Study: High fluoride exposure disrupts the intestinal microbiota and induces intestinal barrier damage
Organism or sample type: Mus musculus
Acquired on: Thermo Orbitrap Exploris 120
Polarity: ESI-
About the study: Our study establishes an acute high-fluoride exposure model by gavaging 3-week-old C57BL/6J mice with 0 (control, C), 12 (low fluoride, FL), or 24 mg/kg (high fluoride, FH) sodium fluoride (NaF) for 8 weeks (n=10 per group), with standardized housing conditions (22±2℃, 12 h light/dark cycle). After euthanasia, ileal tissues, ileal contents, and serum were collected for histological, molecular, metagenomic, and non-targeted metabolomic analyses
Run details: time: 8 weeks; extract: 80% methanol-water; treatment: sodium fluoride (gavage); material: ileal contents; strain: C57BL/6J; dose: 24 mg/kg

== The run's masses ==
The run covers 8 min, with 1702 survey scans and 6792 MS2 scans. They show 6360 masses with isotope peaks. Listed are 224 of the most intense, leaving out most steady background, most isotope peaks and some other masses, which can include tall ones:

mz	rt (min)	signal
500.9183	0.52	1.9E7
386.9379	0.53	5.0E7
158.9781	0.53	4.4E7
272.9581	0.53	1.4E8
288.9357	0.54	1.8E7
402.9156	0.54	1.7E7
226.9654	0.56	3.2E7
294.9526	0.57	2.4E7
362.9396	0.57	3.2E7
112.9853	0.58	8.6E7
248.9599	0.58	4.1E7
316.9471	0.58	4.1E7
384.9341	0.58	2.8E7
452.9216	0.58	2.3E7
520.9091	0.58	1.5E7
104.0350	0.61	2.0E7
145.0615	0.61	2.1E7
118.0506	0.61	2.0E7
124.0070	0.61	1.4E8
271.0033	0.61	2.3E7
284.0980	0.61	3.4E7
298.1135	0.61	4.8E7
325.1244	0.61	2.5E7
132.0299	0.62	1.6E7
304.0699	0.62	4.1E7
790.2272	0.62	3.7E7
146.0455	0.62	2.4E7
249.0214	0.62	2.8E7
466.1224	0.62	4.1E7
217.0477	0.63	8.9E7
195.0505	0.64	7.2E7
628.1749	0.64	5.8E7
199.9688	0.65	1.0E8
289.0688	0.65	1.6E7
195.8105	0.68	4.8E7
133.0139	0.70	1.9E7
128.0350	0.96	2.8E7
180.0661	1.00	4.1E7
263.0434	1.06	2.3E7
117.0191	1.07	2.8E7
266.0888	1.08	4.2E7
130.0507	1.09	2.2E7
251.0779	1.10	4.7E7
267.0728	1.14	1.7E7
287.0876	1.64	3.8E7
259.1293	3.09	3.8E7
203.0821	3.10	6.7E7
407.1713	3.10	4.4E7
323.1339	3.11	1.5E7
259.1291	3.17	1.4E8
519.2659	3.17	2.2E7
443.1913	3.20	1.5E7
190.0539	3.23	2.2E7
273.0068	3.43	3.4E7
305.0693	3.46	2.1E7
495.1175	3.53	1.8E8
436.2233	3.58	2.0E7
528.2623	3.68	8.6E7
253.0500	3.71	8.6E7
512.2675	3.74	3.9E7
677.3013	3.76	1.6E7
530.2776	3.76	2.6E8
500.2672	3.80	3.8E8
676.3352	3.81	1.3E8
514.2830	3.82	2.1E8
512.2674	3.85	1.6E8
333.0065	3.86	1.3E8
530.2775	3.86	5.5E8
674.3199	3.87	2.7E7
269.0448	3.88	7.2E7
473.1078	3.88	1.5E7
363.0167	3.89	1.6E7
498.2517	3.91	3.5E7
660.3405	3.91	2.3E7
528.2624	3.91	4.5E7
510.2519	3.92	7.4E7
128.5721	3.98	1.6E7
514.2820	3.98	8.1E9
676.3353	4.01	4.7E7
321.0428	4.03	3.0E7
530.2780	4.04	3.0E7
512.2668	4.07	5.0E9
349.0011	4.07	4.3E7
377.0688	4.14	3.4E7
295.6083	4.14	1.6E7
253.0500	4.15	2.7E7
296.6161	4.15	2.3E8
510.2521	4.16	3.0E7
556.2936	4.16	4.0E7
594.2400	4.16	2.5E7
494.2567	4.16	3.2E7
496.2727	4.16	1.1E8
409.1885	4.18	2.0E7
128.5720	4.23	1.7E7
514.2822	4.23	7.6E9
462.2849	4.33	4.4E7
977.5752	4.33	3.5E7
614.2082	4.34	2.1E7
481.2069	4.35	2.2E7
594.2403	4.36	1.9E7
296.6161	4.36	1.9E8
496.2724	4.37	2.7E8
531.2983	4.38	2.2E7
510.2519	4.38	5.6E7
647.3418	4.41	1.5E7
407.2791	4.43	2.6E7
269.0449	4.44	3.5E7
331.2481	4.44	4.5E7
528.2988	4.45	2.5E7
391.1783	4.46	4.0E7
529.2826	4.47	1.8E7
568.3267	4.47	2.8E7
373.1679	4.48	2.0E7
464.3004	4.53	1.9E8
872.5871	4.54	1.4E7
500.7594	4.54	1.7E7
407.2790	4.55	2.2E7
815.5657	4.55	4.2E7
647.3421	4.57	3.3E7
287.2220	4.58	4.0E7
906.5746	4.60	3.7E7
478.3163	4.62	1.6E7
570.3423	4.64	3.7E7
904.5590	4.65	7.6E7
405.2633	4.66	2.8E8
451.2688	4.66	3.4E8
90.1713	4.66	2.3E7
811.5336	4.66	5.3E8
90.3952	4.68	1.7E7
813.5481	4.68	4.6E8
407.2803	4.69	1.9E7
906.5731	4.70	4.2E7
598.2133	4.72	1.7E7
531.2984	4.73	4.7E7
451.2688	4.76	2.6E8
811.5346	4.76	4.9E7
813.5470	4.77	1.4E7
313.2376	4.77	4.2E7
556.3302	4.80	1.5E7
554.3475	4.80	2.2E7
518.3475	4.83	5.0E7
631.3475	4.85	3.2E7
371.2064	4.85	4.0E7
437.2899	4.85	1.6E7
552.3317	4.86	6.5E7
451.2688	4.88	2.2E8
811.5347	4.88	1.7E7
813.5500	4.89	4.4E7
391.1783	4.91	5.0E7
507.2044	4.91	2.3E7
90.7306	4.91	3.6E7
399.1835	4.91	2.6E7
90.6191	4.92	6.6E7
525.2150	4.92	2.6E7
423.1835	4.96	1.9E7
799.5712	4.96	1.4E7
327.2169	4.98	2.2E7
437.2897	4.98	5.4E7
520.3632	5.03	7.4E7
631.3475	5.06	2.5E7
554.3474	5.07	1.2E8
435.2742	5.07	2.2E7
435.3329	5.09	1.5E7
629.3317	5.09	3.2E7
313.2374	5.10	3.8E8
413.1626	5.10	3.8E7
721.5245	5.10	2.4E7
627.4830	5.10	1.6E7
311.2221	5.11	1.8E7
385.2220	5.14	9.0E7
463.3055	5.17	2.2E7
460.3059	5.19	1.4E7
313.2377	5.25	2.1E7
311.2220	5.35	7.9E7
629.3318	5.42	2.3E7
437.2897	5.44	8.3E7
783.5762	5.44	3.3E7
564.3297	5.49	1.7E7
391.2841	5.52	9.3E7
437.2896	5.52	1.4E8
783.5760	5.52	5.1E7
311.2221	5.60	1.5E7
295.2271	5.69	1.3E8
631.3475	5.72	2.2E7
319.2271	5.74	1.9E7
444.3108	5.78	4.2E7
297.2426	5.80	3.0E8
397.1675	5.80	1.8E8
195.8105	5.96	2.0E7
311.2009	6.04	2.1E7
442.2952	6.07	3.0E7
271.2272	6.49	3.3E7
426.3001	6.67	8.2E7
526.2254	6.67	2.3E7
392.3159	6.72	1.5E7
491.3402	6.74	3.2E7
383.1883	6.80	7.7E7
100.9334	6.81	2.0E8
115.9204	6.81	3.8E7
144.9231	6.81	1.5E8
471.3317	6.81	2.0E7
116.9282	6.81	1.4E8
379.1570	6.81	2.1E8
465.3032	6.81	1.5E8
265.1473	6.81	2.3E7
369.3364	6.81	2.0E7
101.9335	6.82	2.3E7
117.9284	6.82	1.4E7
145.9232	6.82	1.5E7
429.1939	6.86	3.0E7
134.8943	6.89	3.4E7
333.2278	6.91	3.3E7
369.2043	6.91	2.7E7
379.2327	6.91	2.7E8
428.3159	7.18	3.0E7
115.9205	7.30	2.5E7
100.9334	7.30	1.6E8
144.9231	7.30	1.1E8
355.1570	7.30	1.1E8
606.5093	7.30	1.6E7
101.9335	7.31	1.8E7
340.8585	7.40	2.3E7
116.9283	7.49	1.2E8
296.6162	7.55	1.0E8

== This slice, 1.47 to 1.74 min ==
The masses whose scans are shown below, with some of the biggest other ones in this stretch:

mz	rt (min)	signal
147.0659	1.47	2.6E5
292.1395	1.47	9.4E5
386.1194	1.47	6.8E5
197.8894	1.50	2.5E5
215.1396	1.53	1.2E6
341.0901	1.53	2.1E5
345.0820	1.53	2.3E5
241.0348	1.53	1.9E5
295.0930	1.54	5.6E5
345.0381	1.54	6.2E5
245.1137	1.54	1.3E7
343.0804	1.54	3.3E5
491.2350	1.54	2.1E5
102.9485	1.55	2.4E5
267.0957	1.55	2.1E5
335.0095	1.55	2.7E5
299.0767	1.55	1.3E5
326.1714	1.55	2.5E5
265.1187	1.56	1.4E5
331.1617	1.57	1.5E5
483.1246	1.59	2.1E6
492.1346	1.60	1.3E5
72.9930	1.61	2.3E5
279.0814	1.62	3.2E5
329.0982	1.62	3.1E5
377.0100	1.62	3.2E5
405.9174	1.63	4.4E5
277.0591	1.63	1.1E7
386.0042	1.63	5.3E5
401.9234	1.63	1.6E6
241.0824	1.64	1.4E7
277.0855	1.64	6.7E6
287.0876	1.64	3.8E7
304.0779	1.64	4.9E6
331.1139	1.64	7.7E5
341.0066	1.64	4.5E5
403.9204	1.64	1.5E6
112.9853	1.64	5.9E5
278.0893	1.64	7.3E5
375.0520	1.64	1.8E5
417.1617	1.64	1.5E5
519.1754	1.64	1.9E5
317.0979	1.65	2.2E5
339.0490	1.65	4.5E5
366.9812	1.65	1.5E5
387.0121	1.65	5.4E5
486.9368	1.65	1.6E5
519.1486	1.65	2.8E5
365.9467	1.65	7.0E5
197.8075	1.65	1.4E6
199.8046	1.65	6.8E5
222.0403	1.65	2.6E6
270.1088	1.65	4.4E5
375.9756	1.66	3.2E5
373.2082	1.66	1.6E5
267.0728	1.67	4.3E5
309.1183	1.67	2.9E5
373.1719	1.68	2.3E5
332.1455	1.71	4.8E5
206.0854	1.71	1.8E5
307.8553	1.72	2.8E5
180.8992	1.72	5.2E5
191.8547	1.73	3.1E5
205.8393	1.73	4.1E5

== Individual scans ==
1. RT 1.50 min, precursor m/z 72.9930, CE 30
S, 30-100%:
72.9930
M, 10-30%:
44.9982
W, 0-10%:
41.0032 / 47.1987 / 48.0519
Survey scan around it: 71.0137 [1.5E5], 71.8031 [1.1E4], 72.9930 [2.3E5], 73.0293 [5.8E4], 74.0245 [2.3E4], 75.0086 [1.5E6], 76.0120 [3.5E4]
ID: Ion formula C2HO3-; adduct and structure open.
Peaks: 44.9982 CHO2- (loss of CO); 72.9930 precursor
Candidates for C2H2O3 [M-H]-, with the chance of each: glyoxylate, O=CC(=O)O 0.21; other 0.79

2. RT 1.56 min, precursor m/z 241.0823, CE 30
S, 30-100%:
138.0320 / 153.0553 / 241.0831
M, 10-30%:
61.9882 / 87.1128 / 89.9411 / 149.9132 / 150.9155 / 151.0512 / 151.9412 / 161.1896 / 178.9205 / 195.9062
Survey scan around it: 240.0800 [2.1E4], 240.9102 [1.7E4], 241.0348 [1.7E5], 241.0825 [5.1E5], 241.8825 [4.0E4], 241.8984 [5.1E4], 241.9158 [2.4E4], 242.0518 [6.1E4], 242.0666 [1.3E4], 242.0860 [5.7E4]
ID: Tentative composition C10H13N2O5-.
Peaks: 138.0320 C7H6O3-•; 151.0512 C7H7N2O2- (loss of C3H6O3); 153.0553 C8H9O3- (loss of C2H4N2O2); 241.0831 precursor

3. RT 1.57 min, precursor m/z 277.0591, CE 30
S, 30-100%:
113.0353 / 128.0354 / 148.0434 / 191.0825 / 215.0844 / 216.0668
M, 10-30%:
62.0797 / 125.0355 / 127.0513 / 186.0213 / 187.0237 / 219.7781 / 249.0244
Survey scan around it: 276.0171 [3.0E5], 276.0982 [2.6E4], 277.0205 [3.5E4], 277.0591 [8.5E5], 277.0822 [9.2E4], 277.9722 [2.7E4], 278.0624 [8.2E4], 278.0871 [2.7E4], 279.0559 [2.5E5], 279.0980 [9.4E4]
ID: Appears at about the same time as scan 2, and the two masses fit one molecule, C10H14N2O5, as [M-H]- there and [M+Cl]- here. Tentatively Thymidine, Cc1cn(C2CC(O)C(CO)O2)c(=O)[nH]c1=O (C10H14N2O5, [M+Cl]-). Likely class: Pyrimidine nucleosides. Another ion of the same compound would help confirm this.
Peaks: 113.0353 C4H5N2O2-; 125.0355 C5H5N2O2-; 127.0513 C5H7N2O2-; 128.0354 C5H6NO3-; 191.0825 C10H11N2O2-; 216.0668 C9H13ClN2O2-•

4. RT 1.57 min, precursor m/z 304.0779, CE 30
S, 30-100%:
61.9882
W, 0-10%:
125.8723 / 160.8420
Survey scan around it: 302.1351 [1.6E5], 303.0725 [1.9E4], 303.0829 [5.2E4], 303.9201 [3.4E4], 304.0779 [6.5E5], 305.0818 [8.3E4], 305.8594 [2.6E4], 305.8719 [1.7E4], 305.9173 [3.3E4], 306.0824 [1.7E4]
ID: Elutes with scan 3, and together they fit one molecule, C10H14N2O5, as [M+Cl]- there and [M+NO3]- here. Without that clue: Tentative formulas, best first: C10H14N3O8- 0.83. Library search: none.

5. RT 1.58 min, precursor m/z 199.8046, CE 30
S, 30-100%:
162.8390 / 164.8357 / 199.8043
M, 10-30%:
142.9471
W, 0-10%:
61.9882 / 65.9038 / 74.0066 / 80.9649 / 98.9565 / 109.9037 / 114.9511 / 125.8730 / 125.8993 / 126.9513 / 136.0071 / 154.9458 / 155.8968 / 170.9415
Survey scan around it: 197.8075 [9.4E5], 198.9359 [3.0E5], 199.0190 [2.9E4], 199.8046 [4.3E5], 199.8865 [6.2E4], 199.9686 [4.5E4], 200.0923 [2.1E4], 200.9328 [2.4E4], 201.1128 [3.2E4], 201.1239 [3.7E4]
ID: Reads as inorganic or metal-containing ion.

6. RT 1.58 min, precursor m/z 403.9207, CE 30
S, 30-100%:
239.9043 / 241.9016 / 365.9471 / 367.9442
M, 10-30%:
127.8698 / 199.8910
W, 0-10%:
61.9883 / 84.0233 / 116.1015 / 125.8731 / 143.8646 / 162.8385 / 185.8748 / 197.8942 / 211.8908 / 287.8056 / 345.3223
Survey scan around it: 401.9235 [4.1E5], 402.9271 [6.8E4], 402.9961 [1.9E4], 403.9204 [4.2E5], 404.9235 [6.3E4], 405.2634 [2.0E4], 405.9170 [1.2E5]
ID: Reads as inorganic or metal-containing ion.

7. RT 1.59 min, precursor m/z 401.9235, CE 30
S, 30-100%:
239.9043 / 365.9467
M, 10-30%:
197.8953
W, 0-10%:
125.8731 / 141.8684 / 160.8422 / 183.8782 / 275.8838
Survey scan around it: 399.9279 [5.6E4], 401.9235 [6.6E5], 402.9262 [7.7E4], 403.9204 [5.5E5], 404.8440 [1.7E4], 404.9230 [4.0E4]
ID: Reads as inorganic or metal-containing ion.

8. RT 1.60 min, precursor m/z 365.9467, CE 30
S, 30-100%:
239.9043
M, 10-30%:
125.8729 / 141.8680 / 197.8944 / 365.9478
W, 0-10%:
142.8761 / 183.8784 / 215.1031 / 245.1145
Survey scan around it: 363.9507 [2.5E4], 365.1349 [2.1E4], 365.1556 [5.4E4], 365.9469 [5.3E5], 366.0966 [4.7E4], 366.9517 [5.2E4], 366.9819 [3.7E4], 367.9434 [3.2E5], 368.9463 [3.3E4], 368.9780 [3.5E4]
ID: Reads as inorganic or metal-containing ion.

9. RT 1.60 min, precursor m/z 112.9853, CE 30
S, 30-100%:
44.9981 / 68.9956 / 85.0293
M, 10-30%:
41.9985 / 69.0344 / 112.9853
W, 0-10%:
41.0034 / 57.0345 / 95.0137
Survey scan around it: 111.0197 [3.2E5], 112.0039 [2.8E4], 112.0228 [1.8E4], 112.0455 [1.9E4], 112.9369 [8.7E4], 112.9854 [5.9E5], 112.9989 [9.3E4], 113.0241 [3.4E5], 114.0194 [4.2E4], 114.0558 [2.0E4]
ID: Ion C2F3O2-, likely [M-H]- of C2HF3O2; structure open. Much of the strong signal is not assigned to this ion.

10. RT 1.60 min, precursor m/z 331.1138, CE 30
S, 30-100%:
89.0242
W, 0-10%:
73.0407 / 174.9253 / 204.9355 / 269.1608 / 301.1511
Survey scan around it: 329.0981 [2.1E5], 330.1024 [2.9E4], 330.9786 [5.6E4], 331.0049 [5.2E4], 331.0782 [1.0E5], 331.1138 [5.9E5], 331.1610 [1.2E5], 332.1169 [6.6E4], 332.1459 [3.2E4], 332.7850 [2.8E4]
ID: Tentative composition C13H19N2O8-. A better scan would help confirm this.
Peaks: 89.0242 C3H5O3-

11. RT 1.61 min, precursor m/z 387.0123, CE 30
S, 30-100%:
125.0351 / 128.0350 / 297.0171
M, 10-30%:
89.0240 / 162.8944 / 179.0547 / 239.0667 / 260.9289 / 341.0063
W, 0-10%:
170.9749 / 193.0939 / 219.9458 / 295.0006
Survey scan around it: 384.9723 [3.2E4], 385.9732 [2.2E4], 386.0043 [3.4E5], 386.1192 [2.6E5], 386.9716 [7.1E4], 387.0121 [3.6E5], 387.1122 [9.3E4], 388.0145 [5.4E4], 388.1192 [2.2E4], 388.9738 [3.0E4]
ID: Precursor loses CH2O2 to 341.0063. By mass alone: 128.0350 C5H6NO3-, 125.0351 C5H5N2O2-, 89.0240 C3H5O3-. Formula: undetermined. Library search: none.

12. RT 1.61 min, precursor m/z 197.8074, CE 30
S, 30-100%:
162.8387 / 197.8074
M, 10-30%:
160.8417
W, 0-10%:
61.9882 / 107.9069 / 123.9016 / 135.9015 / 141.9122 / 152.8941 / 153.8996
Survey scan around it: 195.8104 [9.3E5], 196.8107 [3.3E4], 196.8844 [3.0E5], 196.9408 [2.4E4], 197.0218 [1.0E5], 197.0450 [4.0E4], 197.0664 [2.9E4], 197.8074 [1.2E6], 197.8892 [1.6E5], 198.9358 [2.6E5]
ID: Reads as inorganic or metal-containing ion. A better scan would help confirm this.

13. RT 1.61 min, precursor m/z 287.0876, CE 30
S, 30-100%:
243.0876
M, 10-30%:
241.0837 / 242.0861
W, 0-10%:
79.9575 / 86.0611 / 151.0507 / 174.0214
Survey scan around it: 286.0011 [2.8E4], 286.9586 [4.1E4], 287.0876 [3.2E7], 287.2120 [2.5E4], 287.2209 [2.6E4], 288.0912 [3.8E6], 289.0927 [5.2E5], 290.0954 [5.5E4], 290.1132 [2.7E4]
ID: Comes out with scan 3, and the two masses fit one molecule, C10H14N2O5, as [M+Cl]- there and [M+HCOO]- here. So this ion is probably C11H15N2O7-.

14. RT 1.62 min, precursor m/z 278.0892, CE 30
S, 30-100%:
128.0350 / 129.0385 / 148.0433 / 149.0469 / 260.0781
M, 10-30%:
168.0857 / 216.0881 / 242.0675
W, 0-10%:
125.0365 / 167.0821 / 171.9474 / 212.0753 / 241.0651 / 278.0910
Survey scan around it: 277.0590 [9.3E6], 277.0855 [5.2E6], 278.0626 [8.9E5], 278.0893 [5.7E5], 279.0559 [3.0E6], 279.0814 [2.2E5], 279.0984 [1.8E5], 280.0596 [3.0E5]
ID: [M-H]- of C10H18N2O5S, probably gamma-Glutamylmethionine, CSCCC(NC(=O)CCC(N)C(=O)O)C(=O)O. Likely class: Carboxylic acids and derivatives. What was isolated is the M+1 isotope of that ion. The spectrum may be mixed.

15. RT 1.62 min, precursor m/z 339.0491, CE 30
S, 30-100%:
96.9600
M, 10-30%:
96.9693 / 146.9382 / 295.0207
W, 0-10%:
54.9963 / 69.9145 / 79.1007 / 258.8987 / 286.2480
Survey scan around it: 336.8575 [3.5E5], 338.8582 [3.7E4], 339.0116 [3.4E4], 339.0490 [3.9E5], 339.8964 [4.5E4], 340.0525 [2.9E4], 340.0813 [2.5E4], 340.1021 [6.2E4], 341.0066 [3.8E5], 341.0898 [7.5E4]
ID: Reads as inorganic or metal-containing ion.

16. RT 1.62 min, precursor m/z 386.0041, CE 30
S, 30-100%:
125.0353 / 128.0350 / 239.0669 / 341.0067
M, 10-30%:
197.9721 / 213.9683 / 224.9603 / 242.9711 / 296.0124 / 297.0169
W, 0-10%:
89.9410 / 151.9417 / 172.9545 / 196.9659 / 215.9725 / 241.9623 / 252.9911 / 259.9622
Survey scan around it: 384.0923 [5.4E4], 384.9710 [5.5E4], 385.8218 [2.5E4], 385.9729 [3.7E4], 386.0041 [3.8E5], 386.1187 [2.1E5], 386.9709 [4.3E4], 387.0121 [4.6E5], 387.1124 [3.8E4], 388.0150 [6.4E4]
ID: By mass alone: 128.0350 C5H6NO3-, 125.0353 C5H5N2O2-. Formula: undetermined. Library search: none.

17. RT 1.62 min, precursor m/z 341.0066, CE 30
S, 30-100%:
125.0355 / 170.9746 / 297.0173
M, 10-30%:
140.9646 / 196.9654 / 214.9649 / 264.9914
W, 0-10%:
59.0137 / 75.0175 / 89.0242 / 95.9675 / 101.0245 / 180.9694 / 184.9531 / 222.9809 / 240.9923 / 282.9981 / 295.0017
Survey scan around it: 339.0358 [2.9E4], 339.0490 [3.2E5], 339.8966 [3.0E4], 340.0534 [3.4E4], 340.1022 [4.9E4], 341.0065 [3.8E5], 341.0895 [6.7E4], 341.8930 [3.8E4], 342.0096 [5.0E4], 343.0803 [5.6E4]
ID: Reads as metal adduct ion.

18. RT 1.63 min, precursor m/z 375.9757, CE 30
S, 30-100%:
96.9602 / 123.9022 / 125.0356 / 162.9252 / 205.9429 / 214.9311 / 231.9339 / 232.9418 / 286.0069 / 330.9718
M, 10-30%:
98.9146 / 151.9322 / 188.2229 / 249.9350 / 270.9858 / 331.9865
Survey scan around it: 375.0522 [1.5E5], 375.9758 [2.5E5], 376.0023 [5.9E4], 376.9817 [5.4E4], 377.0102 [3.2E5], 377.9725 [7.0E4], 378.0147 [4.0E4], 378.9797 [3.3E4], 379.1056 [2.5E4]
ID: Reads as inorganic or metal-containing ion.

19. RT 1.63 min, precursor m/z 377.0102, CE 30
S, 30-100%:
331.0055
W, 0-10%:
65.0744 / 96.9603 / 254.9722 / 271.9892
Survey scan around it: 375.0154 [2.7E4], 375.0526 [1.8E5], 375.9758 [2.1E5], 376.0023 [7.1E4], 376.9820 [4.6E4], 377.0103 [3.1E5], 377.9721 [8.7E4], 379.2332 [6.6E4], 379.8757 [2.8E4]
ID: Precursor loses CH2O2 to 331.0055. Tentative formulas, best first: C12H13N2O8S2- 0.22. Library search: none.

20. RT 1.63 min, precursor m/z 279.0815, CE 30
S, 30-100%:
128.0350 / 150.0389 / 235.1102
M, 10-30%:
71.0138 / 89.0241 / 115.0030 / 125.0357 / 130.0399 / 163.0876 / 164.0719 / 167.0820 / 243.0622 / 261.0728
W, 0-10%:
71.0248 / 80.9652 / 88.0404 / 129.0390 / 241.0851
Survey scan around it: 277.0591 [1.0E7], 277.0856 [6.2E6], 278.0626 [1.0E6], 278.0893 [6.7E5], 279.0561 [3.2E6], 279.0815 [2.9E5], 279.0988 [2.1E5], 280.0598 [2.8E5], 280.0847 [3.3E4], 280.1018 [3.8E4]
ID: Precursor loses C5H7NO3 to 150.0389. By mass alone: 167.0820 C8H11N2O2-, 128.0350 C5H6NO3-, 125.0357 C5H5N2O2-, 115.0030 C4H3O4-, 89.0241 C3H5O3-, 88.0404 C3H6NO2-, 71.0248 C2H3N2O-, 71.0138 C3H3O2-. Formula: undetermined. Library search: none. The spectrum may be mixed.

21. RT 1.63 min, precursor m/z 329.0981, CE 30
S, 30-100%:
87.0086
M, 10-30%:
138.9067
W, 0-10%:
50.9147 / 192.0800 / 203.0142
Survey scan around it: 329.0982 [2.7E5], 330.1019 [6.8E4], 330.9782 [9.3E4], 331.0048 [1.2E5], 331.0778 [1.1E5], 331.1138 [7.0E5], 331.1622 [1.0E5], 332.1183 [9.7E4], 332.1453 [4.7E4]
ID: By mass alone: 87.0086 C3H3O3-. Tentative formulas, best first: C13H17N2O8- 0.29. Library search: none.

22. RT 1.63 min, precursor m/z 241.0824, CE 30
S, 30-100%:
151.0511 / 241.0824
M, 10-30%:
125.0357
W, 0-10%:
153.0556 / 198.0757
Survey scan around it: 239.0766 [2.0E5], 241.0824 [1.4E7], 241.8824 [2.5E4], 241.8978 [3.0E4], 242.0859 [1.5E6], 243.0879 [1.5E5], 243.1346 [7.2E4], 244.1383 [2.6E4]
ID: Elutes with scan 3, and together they fit one molecule, C10H14N2O5, as [M+Cl]- there and [M-H]- here. Tentatively Thymidine, Cc1cn(C2CC(O)C(CO)O2)c(=O)[nH]c1=O (C10H14N2O5, [M-H]-). Likely class: Pyrimidine nucleosides.
Peaks: 125.0357 C5H5N2O2-; 151.0511 C7H7N2O2- (loss of C3H6O3); 241.0824 precursor
Candidates for C10H14N2O5 [M-H]-, with the chance of each: Thymidine, Cc1cn(C2CC(O)C(CO)O2)c(=O)[nH]c1=O 0.54; CC=C1C(=O)NC(=O)N1C1CC(O)C(CO)O1 0.19; Cc1cn(C2CC(O)(CO)CO2)c(=O)[nH]c1=O 0.05; Cc1cn(C2OCC(O)C2CO)c(=O)nc1O 0.03; other 0.19

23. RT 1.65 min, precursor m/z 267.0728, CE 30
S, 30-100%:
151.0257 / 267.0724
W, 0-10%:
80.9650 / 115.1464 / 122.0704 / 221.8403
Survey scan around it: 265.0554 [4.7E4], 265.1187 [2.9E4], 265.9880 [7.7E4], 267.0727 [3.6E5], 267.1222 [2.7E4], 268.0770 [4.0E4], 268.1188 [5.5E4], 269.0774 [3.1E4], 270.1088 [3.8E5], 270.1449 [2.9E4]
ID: Tentative composition C10H11N4O5-.
Peaks: 151.0257 C5H3N4O2-; 267.0724 precursor

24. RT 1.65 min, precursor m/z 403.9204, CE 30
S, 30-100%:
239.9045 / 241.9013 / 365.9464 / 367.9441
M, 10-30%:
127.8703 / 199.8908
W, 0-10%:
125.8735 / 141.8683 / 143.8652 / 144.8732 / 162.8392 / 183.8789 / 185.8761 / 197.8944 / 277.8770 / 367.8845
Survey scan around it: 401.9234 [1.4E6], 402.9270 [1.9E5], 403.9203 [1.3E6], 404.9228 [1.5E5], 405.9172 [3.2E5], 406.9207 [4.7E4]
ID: Reads as inorganic or metal-containing ion.

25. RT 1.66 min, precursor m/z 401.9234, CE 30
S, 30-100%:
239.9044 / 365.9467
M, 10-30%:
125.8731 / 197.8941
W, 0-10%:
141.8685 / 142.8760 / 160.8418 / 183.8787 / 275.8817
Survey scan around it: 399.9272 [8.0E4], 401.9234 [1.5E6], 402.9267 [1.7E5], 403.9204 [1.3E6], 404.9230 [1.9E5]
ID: Reads as inorganic or metal-containing ion.

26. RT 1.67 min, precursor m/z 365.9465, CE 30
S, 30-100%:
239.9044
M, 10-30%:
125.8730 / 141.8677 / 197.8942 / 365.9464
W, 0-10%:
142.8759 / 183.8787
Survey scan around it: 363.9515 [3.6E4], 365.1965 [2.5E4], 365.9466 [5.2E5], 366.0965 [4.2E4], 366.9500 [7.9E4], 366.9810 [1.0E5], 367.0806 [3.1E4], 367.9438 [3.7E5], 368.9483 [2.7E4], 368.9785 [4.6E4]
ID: Reads as inorganic or metal-containing ion.

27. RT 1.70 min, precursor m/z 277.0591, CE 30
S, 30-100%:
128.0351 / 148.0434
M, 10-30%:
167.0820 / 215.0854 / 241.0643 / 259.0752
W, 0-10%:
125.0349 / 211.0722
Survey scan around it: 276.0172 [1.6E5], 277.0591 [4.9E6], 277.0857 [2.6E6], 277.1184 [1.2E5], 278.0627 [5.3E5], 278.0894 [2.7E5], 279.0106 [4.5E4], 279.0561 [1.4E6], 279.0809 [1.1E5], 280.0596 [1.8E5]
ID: Elutes with scan 2, and the two masses fit one molecule, C10H14N2O5, as [M-H]- there and [M+Cl]- here. [M+Cl]- of C10H14N2O5, probably Thymidine, Cc1cn(C2CC(O)C(CO)O2)c(=O)[nH]c1=O.
Peaks: 128.0351 C5H6NO3-; 167.0820 C8H11N2O2-
Candidates for C10H14N2O5 [M+Cl]-, with the chance of each: Thymidine, Cc1cn(C2CC(O)C(CO)O2)c(=O)[nH]c1=O 0.87; other 0.13

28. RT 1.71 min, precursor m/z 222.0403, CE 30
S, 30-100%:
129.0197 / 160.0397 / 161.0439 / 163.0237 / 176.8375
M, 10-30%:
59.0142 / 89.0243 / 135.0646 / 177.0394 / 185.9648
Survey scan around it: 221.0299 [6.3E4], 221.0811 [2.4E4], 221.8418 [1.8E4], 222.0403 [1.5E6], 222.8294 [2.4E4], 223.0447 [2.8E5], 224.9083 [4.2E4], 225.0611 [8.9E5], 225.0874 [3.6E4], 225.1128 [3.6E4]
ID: Ion formula C10H8NO5-; adduct and structure open. A better scan would help confirm this. Much of the strong signal is not assigned to this ion.

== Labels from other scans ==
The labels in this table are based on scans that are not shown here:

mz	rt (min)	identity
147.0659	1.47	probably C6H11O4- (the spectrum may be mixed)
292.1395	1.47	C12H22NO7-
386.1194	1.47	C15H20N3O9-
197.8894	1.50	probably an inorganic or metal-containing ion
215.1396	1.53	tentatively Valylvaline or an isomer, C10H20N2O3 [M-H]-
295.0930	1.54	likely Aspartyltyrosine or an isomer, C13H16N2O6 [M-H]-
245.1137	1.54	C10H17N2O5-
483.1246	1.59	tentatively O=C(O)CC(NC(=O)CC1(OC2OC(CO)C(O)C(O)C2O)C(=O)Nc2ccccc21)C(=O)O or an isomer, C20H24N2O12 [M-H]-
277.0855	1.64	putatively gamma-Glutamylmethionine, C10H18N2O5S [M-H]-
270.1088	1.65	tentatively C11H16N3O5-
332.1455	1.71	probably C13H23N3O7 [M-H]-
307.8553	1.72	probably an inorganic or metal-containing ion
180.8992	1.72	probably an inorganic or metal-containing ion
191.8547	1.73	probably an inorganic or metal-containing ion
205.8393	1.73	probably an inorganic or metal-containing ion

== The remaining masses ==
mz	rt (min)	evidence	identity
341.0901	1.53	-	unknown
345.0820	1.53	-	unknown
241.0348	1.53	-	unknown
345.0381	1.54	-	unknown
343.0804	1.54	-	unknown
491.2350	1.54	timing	probably [2M-H]- of the molecule that gives 245.1137 (C10H18N2O5)
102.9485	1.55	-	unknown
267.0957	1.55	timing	probably [M+Na-2H]- of the molecule that gives 245.1137 (C10H18N2O5)
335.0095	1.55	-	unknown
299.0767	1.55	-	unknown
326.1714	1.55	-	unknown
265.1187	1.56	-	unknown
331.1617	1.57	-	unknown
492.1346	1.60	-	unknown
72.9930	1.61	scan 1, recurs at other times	C2HO3- (perhaps background, or a peak's tail)
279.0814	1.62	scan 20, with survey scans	probably an isotope peak of 277.0855
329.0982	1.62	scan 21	unknown
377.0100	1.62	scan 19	unknown
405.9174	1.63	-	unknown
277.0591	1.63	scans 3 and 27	likely Thymidine, C10H14N2O5 [M+Cl]-
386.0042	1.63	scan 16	unknown
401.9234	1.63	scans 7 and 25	probably an inorganic or metal-containing ion
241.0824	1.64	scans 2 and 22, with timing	probably [M-H]- of the molecule that gives 277.0591 (likely Thymidine)
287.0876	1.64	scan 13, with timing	probably [M+HCOO]- of the molecule that gives 277.0591 (likely Thymidine)
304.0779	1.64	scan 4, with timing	probably [M+NO3]- of the molecule that gives 277.0591 (likely Thymidine)
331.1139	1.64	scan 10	tentatively C13H19N2O8-
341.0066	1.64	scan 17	probably a metal adduct ion
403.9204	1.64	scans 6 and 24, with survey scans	probably an isotope peak of 401.9234
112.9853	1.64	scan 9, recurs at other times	probably C2HF3O2 [M-H]- (the spectrum may be mixed) (perhaps background, or a peak's tail)
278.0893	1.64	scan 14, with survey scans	probably an isotope peak of 277.0855
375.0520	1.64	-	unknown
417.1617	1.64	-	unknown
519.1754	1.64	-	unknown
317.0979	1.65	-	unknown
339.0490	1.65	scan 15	probably an inorganic or metal-containing ion
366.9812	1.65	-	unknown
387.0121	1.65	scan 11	unknown
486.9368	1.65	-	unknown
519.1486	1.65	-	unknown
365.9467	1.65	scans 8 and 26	probably an inorganic or metal-containing ion
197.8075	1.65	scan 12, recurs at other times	probably an inorganic or metal-containing ion (perhaps background, or a peak's tail)
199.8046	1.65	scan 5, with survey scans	probably an isotope peak of 197.8075
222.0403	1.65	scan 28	probably C10H8NO5- (the spectrum may be mixed)
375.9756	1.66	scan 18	probably an inorganic or metal-containing ion
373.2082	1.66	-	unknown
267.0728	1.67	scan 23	tentatively C10H11N4O5-
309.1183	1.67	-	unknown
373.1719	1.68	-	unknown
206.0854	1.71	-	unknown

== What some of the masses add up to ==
- At 1.54 min, 3 masses probably come from one molecule, C10H18N2O5: 245.1137 [M-H]-, 267.0957 [M+Na-2H]- and 491.2350 [2M-H]-.
- At 1.63 min, 4 masses probably come from one molecule, likely Thymidine (C10H14N2O5): 277.0591 [M+Cl]-, 241.0824 [M-H]-, 287.0876 [M+HCOO]- and 304.0779 [M+NO3]-.